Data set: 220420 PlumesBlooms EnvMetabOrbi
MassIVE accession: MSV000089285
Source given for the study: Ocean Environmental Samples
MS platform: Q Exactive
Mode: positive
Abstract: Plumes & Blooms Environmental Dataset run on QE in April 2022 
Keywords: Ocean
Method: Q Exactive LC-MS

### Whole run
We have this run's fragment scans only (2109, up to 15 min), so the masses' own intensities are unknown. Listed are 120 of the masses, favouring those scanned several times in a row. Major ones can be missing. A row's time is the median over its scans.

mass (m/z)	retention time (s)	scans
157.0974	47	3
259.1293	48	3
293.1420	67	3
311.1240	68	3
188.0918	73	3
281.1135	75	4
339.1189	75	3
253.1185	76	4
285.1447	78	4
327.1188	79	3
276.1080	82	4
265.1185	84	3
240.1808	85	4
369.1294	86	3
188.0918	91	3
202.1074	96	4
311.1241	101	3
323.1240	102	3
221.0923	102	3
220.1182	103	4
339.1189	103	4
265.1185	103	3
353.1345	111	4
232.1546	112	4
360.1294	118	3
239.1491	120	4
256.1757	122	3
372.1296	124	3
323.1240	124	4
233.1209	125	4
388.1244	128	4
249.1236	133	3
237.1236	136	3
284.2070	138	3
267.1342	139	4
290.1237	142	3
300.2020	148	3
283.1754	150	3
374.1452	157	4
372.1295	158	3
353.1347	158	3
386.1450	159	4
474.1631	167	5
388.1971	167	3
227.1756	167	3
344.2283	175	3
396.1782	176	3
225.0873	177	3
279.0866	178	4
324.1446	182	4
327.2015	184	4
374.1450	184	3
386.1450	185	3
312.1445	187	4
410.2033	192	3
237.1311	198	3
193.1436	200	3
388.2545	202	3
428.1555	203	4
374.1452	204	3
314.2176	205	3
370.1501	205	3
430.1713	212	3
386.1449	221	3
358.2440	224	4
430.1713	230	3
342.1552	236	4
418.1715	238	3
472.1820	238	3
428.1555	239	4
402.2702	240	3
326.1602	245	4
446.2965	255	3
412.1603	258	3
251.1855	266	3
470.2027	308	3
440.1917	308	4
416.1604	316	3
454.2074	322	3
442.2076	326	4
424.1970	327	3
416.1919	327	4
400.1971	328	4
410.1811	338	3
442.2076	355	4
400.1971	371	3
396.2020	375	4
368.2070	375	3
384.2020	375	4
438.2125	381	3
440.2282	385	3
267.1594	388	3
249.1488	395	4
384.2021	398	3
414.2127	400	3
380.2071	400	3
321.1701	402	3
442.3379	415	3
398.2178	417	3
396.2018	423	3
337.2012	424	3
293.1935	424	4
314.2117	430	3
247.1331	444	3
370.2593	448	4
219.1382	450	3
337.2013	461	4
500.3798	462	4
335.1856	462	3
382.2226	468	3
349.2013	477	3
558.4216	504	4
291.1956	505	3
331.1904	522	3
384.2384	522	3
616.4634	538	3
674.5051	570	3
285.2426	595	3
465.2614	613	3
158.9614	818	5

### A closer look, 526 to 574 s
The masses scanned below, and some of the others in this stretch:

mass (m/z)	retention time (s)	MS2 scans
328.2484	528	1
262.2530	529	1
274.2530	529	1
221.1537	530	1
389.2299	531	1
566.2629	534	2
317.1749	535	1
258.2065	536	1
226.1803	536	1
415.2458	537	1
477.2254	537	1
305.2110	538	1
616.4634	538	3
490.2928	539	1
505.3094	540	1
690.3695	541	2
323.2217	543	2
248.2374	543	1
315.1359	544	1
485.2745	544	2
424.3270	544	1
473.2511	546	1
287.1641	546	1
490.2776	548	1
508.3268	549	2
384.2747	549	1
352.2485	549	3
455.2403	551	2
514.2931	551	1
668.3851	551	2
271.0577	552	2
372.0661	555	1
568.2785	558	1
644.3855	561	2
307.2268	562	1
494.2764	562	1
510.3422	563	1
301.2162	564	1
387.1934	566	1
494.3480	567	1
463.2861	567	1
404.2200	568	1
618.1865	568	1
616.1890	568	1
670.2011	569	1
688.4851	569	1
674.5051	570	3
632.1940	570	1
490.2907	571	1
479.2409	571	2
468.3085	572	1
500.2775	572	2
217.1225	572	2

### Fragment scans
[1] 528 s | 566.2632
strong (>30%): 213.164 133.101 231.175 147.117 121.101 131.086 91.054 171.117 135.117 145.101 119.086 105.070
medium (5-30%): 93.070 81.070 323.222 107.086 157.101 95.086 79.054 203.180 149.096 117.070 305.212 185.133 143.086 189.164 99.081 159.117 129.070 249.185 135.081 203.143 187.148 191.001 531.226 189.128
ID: A weak lead: SQMG 16:4, C25H40O11S, [M+NH4]+. (p = 0.56).
Peak assignments: 531.226 C25H39O10S+ loss of H2O + NH3; 323.222 C19H31O4+; 305.212 C19H29O3+; 249.185 C16H25O2+; 231.175 C16H23O+; 213.164 C16H21+; 203.180 C15H23+; 203.143 C14H19O+; 191.001 C6H7O5S+; 189.164 C14H21+; 189.128 C13H17O+; 187.148 C14H19+; 185.133 C14H17+; 171.117 C13H15+; 159.117 C12H15+; 157.101 C12H13+; 149.096 C10H13O+; 147.117 C11H15+; 145.101 C11H13+; 143.086 C11H11+; 135.117 C10H15+; 135.081 C9H11O+; 133.101 C10H13+; 131.086 C10H11+; 129.070 C10H9+; 121.101 C9H13+; 119.086 C9H11+; 117.070 C9H9+; 107.086 C8H11+; 105.070 C8H9+; 99.081 C6H11O+; 95.086 C7H11+; 93.070 C7H9+; 91.054 C7H7+; 81.070 C6H9+; 79.054 C6H7+

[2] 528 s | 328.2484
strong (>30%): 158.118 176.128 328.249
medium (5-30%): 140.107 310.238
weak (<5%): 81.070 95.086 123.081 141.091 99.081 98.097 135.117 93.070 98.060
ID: [M+H]+ of C18H33NO4; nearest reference C1(CC(C)C)NC(=O)CCCCCCCC(C)OC(=O)CC1O, or a close isomer.
Peak assignments: 328.249 C18H34NO4+ (precursor); 310.238 C18H32NO3+ loss of H2O; 176.128 C8H18NO3+; 158.118 C8H16NO2+; 140.107 C8H14NO+; 135.117 C10H15+; 123.081 C8H11O+

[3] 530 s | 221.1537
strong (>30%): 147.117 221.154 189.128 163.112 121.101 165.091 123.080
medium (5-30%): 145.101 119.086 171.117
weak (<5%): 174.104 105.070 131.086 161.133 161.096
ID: The ion is C14H21O2+. (p = 1.00).
Peak assignments: 221.154 C14H21O2+ (precursor); 189.128 C13H17O+ loss of CH4O; 171.117 C13H15+; 165.091 C10H13O2+ loss of C4H8; 163.112 C11H15O+ loss of C3H6O; 147.117 C11H15+ loss of C3H6O2; 145.101 C11H13+ loss of C3H8O2; 131.086 C10H11+ loss of C4H10O2; 123.080 C8H11O+ loss of C6H10O; 121.101 C9H13+; 119.086 C9H11+; 105.070 C8H9+

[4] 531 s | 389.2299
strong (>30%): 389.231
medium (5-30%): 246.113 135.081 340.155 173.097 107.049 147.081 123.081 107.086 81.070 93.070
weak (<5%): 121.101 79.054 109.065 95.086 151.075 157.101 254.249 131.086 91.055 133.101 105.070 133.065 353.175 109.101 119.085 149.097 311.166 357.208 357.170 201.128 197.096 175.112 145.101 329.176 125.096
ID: Ion formula probably C21H34NaO5+. The call may need more than this one scan. (p = 0.66).
Peak assignments: 389.231 C21H34NaO5+ (precursor); 201.128 C14H17O+; 197.096 C14H13O+; 175.112 C12H15O+; 173.097 C12H13O+; 157.101 C12H13+; 151.075 C9H11O2+; 149.097 C10H13O+; 147.081 C10H11O+; 145.101 C11H13+; 135.081 C9H11O+; 133.101 C10H13+; 133.065 C9H9O+; 131.086 C10H11+; 125.096 C8H13O+; 123.081 C8H11O+; 121.101 C9H13+; 119.085 C9H11+; 109.101 C8H13+; 109.065 C7H9O+; 107.086 C8H11+; 107.049 C7H7O+; 105.070 C8H9+; 95.086 C7H11+; 93.070 C7H9+; 91.055 C7H7+; 81.070 C6H9+; 79.054 C6H7+

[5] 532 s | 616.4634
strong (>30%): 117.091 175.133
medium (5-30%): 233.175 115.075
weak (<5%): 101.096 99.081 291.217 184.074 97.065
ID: [M+NH4]+ of C30H62O11: PPG (10), CC(O)COC(C)COC(C)COC(C)COC(C)COC(C)COC(C)COC(C)COC(C)COC(C)CO, or an isomer much like it. (p = 0.95). Class: Organooxygen compounds.
Possible structures for C30H62O11 [M+NH4]+ (probability): PPG (10), CC(O)COC(C)COC(C)COC(C)COC(C)COC(C)COC(C)COC(C)COC(C)COC(C)CO: 0.48; CC(O)COC(C)COC(C)COC(C)COC(C)COCC(C)OCC(C)OCC(C)OCC(C)OCC(C)O: 0.10; something else: 0.42
Peak assignments: 233.175 C12H25O4+; 175.133 C9H19O3+; 117.091 C6H13O2+; 115.075 C6H11O2+

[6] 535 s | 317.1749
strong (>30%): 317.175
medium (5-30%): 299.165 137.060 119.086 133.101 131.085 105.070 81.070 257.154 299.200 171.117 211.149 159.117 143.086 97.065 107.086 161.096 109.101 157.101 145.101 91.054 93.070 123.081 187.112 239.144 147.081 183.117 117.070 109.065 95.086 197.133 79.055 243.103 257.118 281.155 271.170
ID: The ion is C19H25O4+. (p = 0.99).
Possible structures (probability): Rubrosterone, CC12CC(O)C(O)CC1C(=O)C=C1C2CCC2(C)C(=O)CCC12O as [M+H-H2O]+: 0.08; CC12CCC3C(CC(=O)C4=CC(=O)CCC43C)C1CC(=O)OC2 as [M+H]+: 0.07; CC1=C2C=C3CCC4C(C)(C)OC(=O)CC4(C)C3CC2OC1=O as [M+H]+: 0.05; something else: 0.80
Peak assignments: 317.175 C19H25O4+ (precursor); 299.165 C19H23O3+ loss of H2O; 281.155 C19H21O2+ loss of 2 H2O; 271.170 C18H23O2+ loss of CH2O2; 257.154 C17H21O2+ loss of C2H4O2; 257.118 C16H17O3+ loss of C3H8O; 243.103 C15H15O3+ loss of C4H10O; 239.144 C17H19O+ loss of C2H6O3; 211.149 C16H19+; 197.133 C15H17+; 187.112 C13H15O+; 183.117 C14H15+; 171.117 C13H15+; 161.096 C11H13O+; 159.117 C12H15+; 157.101 C12H13+; 147.081 C10H11O+; 145.101 C11H13+; 143.086 C11H11+; 137.060 C8H9O2+; 133.101 C10H13+; 131.085 C10H11+; 123.081 C8H11O+; 119.086 C9H11+; 117.070 C9H9+; 109.101 C8H13+; 109.065 C7H9O+; 107.086 C8H11+; 105.070 C8H9+; 97.065 C6H9O+; 95.086 C7H11+; 93.070 C7H9+; 91.054 C7H7+; 81.070 C6H9+; 79.055 C6H7+

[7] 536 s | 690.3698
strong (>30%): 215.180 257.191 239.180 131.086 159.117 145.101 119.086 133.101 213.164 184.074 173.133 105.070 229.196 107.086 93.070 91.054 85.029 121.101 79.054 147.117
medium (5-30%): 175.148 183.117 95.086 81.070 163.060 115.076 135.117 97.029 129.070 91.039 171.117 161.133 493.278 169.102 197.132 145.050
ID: Tentative formulas, best first: C33H56NO14+ 0.78. Top candidate: [M+NH4]+ of C33H52O14. Under C33H56NO14+: fragments: 257.191 C18H25O+, 239.180 C18H23+, 229.196 C17H25+, 215.180 C16H23+, 213.164 C16H21+, 197.132 C15H17+, 183.117 C14H15+, 175.148 C13H19+, 173.133 C13H17+, 171.117 C13H15+, 169.102 C13H13+, 163.060 C6H11O5+, 161.133 C12H17+, 159.117 C12H15+, 147.117 C11H15+, 145.101 C11H13+, 145.050 C6H9O4+, 135.117 C10H15+, 133.101 C10H13+, 131.086 C10H11+, 129.070 C10H9+, 121.101 C9H13+, 119.086 C9H11+, 115.076 C6H11O2+, 107.086 C8H11+, 105.070 C8H9+, 97.029 C5H5O2+, 95.086 C7H11+, 93.070 C7H9+, 91.054 C7H7+, 91.039 C3H7O3+, 85.029 C4H5O2+, 81.070 C6H9+, 79.054 C6H7+.

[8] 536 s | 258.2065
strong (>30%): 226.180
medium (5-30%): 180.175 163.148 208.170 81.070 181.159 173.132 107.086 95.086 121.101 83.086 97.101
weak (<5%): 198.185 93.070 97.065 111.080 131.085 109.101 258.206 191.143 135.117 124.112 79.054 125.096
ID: The ion is C14H28NO3+. (p = 1.00).
Peak assignments: 258.206 C14H28NO3+ (precursor); 226.180 C13H24NO2+ loss of CH4O; 208.170 C13H22NO+; 198.185 C12H24NO+ loss of C2H4O2; 181.159 C12H21O+ loss of C2H7NO2; 180.175 C12H22N+ loss of C2H6O3; 173.132 C13H17+; 163.148 C12H19+; 121.101 C9H13+; 107.086 C8H11+; 97.101 C7H13+; 95.086 C7H11+; 93.070 C7H9+; 83.086 C6H11+; 81.070 C6H9+

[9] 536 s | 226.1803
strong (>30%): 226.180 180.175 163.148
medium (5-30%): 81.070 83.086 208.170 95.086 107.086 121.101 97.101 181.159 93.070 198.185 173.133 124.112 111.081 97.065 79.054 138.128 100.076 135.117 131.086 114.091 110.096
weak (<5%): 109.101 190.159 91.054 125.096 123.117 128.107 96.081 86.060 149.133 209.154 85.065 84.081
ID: Level 3: related to the [M+H-H2O]+ ion of Brassylic acid, O=C(O)CCCCCCCCCCCC(=O)O, with +HN -O (-0.9840 Da). That gives C13H24NO2+. Suggests O replaced by NH (such as acid to amide). Treat the relationship as a lead only.
Peak assignments: 226.180 C13H24NO2+ (precursor); 209.154 C13H21O2+ loss of NH3; 208.170 C13H22NO+ loss of H2O; 190.159 C13H20N+ loss of 2 H2O; 181.159 C12H21O+ loss of CH3NO; 180.175 C12H22N+ loss of CH2O2; 173.133 C13H17+ loss of 2 H2O + NH3; 163.148 C12H19+ loss of CH5NO2; 149.133 C11H17+ loss of C2H7NO2; 138.128 C9H16N+ loss of C4H8O2; 135.117 C10H15+ loss of C3H9NO2; 131.086 C10H11+; 128.107 C7H14NO+ loss of C6H10O; 125.096 C8H13O+; 124.112 C8H14N+; 123.117 C9H15+; 121.101 C9H13+; 114.091 C6H12NO+; 111.081 C7H11O+; 110.096 C7H12N+; 109.101 C8H13+; 107.086 C8H11+; 100.076 C5H10NO+; 97.101 C7H13+; 97.065 C6H9O+; 96.081 C6H10N+; 95.086 C7H11+; 93.070 C7H9+; 91.054 C7H7+; 85.065 C5H9O+; 84.081 C5H10N+; 83.086 C6H11+; 81.070 C6H9+; 79.054 C6H7+

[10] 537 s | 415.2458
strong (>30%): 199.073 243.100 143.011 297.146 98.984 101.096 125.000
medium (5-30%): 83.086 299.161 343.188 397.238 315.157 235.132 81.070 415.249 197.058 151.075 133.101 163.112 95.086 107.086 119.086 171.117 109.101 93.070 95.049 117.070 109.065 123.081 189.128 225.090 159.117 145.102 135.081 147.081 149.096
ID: [M+H]+ of C18H39O8P; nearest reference CCCCOCCOP(=O)(OCCOCCCC)OCCOCCC(C)O, or a close isomer.
Peak assignments: 415.249 C18H40O8P+ (precursor); 343.188 C14H32O7P+ loss of C4H8O; 315.157 C12H28O7P+; 299.161 C12H28O6P+; 297.146 C12H26O6P+; 243.100 C8H20O6P+; 199.073 C6H16O5P+; 197.058 C6H14O5P+; 143.011 C2H8O5P+; 125.000 C2H6O4P+; 101.096 C6H13O+; 98.984 H4O4P+; 83.086 C6H11+; 81.070 C6H9+

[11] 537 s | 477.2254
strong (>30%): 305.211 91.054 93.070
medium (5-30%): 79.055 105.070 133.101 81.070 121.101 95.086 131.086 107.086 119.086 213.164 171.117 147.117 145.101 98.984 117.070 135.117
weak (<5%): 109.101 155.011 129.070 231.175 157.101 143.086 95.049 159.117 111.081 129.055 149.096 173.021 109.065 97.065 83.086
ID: Probably LPG 16:4, C22H37O9P, as [M+H]+. (p = 0.83).
Peak assignments: 305.211 C19H29O3+; 231.175 C16H23O+; 213.164 C16H21+; 171.117 C13H15+; 155.011 C3H8O5P+; 147.117 C11H15+; 145.101 C11H13+; 135.117 C10H15+; 133.101 C10H13+; 131.086 C10H11+; 129.070 C10H9+; 121.101 C9H13+; 119.086 C9H11+; 117.070 C9H9+; 109.101 C8H13+; 107.086 C8H11+; 105.070 C8H9+; 98.984 H4O4P+; 95.086 C7H11+; 93.070 C7H9+; 91.054 C7H7+; 81.070 C6H9+; 79.055 C6H7+

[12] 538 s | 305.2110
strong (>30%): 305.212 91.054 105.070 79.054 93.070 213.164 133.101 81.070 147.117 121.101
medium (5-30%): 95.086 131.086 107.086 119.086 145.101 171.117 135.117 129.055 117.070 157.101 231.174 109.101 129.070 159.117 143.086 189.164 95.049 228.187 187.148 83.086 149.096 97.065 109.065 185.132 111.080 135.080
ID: Ion formula probably C19H29O3+. (p = 0.80).
Peak assignments: 305.212 C19H29O3+ (precursor); 231.174 C16H23O+ loss of C3H6O2; 213.164 C16H21+ loss of C3H8O3; 189.164 C14H21+; 187.148 C14H19+; 185.132 C14H17+; 171.117 C13H15+; 159.117 C12H15+; 157.101 C12H13+; 149.096 C10H13O+; 147.117 C11H15+; 145.101 C11H13+; 143.086 C11H11+; 135.117 C10H15+; 135.080 C9H11O+; 133.101 C10H13+; 131.086 C10H11+; 129.070 C10H9+; 129.055 C6H9O3+; 121.101 C9H13+; 119.086 C9H11+; 117.070 C9H9+; 111.080 C7H11O+; 109.101 C8H13+; 109.065 C7H9O+; 107.086 C8H11+; 105.070 C8H9+; 97.065 C6H9O+; 95.086 C7H11+; 95.049 C6H7O+; 93.070 C7H9+; 91.054 C7H7+; 83.086 C6H11+; 81.070 C6H9+; 79.054 C6H7+

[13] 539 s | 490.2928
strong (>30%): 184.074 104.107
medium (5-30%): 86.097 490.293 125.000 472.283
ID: LPC 16:3, C24H44NO7P, [M+H]+; lysophosphatidylcholine by its class-specific fragments.
Peak assignments: 490.293 C24H45NO7P+ (precursor); 472.283 C24H43NO6P+ loss of H2O; 184.074 C5H15NO4P+; 125.000 C2H6O4P+; 104.107 C5H14NO+; 86.097 C5H12N+

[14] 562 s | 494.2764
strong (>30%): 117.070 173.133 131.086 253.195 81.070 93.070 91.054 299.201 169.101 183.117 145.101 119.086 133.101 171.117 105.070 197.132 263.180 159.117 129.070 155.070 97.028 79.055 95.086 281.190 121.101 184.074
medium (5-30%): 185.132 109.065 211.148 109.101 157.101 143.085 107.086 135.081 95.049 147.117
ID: Precursor ion composition C26H40NO8+; no structure assigned.
Peak assignments: 299.201 C20H27O2+; 281.190 C20H25O+; 263.180 C20H23+; 253.195 C19H25+; 211.148 C16H19+; 197.132 C15H17+; 185.132 C14H17+; 183.117 C14H15+; 173.133 C13H17+; 171.117 C13H15+; 169.101 C13H13+; 159.117 C12H15+; 157.101 C12H13+; 155.070 C8H11O3+; 147.117 C11H15+; 145.101 C11H13+; 143.085 C11H11+; 135.081 C9H11O+; 133.101 C10H13+; 131.086 C10H11+; 129.070 C10H9+; 121.101 C9H13+; 119.086 C9H11+; 117.070 C9H9+; 109.101 C8H13+; 109.065 C7H9O+; 107.086 C8H11+; 105.070 C8H9+; 97.028 C5H5O2+; 95.086 C7H11+; 95.049 C6H7O+; 93.070 C7H9+; 91.054 C7H7+; 81.070 C6H9+; 79.055 C6H7+

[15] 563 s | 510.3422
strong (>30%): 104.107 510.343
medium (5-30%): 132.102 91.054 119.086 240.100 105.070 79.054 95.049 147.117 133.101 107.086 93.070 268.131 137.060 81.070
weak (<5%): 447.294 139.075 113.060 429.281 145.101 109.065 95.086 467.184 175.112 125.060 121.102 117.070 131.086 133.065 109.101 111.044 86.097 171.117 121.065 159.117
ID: The ion is C28H48NO7+. (p = 0.94).
Peak assignments: 510.343 C28H48NO7+ (precursor); 147.117 C11H15+; 145.101 C11H13+; 139.075 C8H11O2+; 137.060 C8H9O2+; 133.101 C10H13+; 132.102 C6H14NO2+; 119.086 C9H11+; 113.060 C6H9O2+; 107.086 C8H11+; 105.070 C8H9+; 104.107 C5H14NO+; 95.049 C6H7O+; 93.070 C7H9+; 91.054 C7H7+; 81.070 C6H9+; 79.054 C6H7+

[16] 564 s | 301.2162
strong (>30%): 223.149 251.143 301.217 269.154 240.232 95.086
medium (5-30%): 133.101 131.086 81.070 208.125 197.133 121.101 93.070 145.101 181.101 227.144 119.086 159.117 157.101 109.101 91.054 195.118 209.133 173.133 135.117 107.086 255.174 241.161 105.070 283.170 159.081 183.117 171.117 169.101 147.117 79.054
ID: The ion is C20H29O2+. (p = 1.00).
Peak assignments: 301.217 C20H29O2+ (precursor); 255.174 C18H23O+ loss of C2H6O; 227.144 C16H19O+ loss of C4H10O; 223.149 C17H19+; 197.133 C15H17+; 183.117 C14H15+; 173.133 C13H17+; 171.117 C13H15+; 169.101 C13H13+; 159.117 C12H15+; 159.081 C11H11O+; 157.101 C12H13+; 147.117 C11H15+; 145.101 C11H13+; 135.117 C10H15+; 133.101 C10H13+; 131.086 C10H11+; 121.101 C9H13+; 119.086 C9H11+; 109.101 C8H13+; 107.086 C8H11+; 105.070 C8H9+; 95.086 C7H11+; 93.070 C7H9+; 91.054 C7H7+; 81.070 C6H9+; 79.054 C6H7+

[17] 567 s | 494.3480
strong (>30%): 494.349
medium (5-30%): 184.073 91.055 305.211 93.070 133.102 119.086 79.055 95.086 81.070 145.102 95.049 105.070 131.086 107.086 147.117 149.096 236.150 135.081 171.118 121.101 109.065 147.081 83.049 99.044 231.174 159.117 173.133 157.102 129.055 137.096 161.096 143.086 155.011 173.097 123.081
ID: [M+H]+ of LDGTS 18:4, C28H47NO6 (rule-based lipid annotation). The chain is known only by its carbons and double bonds.
Peak assignments: 494.349 C28H48NO6+ (precursor); 305.211 C19H29O3+; 236.150 C10H22NO5+; 231.174 C16H23O+; 173.133 C13H17+; 173.097 C12H13O+; 171.118 C13H15+; 161.096 C11H13O+; 159.117 C12H15+; 157.102 C12H13+; 149.096 C10H13O+; 147.117 C11H15+; 147.081 C10H11O+; 145.102 C11H13+; 143.086 C11H11+; 137.096 C9H13O+; 135.081 C9H11O+; 133.102 C10H13+; 131.086 C10H11+; 129.055 C6H9O3+; 123.081 C8H11O+; 121.101 C9H13+; 119.086 C9H11+; 109.065 C7H9O+; 107.086 C8H11+; 105.070 C8H9+; 99.044 C5H7O2+; 95.086 C7H11+; 95.049 C6H7O+; 93.070 C7H9+; 91.055 C7H7+; 83.049 C5H7O+; 81.070 C6H9+; 79.055 C6H7+

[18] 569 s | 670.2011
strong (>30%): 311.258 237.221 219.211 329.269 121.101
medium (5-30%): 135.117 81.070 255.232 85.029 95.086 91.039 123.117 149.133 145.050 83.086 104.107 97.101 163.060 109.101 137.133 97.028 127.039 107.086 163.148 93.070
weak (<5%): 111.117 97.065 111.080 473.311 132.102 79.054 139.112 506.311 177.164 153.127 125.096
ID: The ion is best explained as C26H40NO17S+.
Peak assignments: 311.258 C19H35O3+; 255.232 C16H31O2+; 237.221 C16H29O+; 219.211 C16H27+; 163.148 C12H19+; 163.060 C6H11O5+; 149.133 C11H17+; 145.050 C6H9O4+; 137.133 C10H17+; 135.117 C10H15+; 127.039 C6H7O3+; 123.117 C9H15+; 121.101 C9H13+; 111.117 C8H15+; 109.101 C8H13+; 107.086 C8H11+; 97.101 C7H13+; 97.065 C6H9O+; 97.028 C5H5O2+; 95.086 C7H11+; 93.070 C7H9+; 91.039 C3H7O3+; 85.029 C4H5O2+; 83.086 C6H11+; 81.070 C6H9+

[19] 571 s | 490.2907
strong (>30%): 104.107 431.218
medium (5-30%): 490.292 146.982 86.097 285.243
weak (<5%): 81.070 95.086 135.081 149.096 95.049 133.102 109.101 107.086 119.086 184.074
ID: C22H46NO7P, seen as [M+Na]+: LPC 14:0.
Peak assignments: 490.292 C22H46NNaO7P+ (precursor); 431.218 C19H37NaO7P+ loss of C3H9N; 285.243 C17H33O3+; 146.982 C2H5NaO4P+; 104.107 C5H14NO+; 86.097 C5H12N+

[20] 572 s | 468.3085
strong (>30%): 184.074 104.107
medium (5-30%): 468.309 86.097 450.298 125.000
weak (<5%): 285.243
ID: Appears at about the same time as scan 19, and the two masses fit one molecule, C22H46NO7P, as [M+Na]+ there and [M+H]+ here. lysophosphatidylcholine; LPC 14:0; C22H46NO7P; [M+H]+.
Peak assignments: 468.309 C22H47NO7P+ (precursor); 450.298 C22H45NO6P+ loss of H2O; 184.074 C5H15NO4P+; 125.000 C2H6O4P+; 104.107 C5H14NO+; 86.097 C5H12N+

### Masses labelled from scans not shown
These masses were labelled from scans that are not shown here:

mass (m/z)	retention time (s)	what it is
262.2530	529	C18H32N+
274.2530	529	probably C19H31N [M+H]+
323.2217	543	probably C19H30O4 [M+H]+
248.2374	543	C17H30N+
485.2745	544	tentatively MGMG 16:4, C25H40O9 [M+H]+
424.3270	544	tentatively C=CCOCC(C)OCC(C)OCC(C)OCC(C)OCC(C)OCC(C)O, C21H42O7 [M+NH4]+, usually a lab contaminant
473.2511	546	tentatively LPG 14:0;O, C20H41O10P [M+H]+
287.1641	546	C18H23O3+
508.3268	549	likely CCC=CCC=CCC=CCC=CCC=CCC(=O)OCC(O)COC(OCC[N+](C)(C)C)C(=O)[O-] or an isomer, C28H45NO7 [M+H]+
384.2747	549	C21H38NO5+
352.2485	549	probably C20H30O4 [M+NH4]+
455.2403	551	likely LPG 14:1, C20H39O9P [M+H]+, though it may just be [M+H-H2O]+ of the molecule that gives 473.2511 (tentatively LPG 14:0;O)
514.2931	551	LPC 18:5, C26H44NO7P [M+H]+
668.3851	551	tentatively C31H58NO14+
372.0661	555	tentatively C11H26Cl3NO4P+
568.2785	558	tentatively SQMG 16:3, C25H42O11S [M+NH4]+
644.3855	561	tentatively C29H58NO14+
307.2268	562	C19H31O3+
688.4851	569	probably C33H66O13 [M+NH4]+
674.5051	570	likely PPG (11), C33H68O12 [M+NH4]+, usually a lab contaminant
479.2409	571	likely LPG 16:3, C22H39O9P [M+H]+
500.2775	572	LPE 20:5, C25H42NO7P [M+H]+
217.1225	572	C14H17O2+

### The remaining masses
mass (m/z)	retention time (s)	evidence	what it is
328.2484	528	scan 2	tentatively CC(C)CC1NC(=O)CCCCCCCC(C)OC(=O)CC1O or an isomer, C18H33NO4 [M+H]+
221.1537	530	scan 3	C14H21O2+
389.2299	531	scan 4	tentatively C21H34NaO5+
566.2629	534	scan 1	tentatively SQMG 16:4, C25H40O11S [M+NH4]+
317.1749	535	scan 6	C19H25O4+
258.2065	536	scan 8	C14H28NO3+
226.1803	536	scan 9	C13H24NO2+
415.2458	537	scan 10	tentatively CCCCOCCOP(=O)(OCCOCCCC)OCCOCCC(C)O or an isomer, C18H39O8P [M+H]+, usually a lab contaminant
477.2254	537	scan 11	likely LPG 16:4, C22H37O9P [M+H]+
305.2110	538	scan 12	tentatively C19H29O3+
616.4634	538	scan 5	PPG (10) or an isomer, C30H62O11 [M+NH4]+, usually a lab contaminant
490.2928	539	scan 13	LPC 16:3, C24H44NO7P [M+H]+
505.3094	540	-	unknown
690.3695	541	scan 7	unknown
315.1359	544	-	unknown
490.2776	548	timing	probably [M+NH4]+ of the molecule that gives 473.2511 (tentatively LPG 14:0;O)
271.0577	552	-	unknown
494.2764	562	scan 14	C26H40NO8+
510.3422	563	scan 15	C28H48NO7+
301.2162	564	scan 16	C20H29O2+
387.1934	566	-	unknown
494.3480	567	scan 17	LDGTS 18:4, C28H47NO6 [M+H]+
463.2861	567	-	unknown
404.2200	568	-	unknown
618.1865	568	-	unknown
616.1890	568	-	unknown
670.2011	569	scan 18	C26H40NO17S+
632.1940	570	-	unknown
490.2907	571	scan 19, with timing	probably [M+Na]+ of the molecule that gives 468.3085 (LPC 14:0)
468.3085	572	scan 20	LPC 14:0, C22H46NO7P [M+H]+

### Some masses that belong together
- At 546 s, 2 masses probably come from one molecule, tentatively LPG 14:0;O (C20H41O10P): 473.2511 [M+H]+ and 490.2776 [M+NH4]+.
- At 572 s, 2 masses probably come from one molecule, LPC 14:0 (C22H46NO7P): 468.3085 [M+H]+ and 490.2907 [M+Na]+.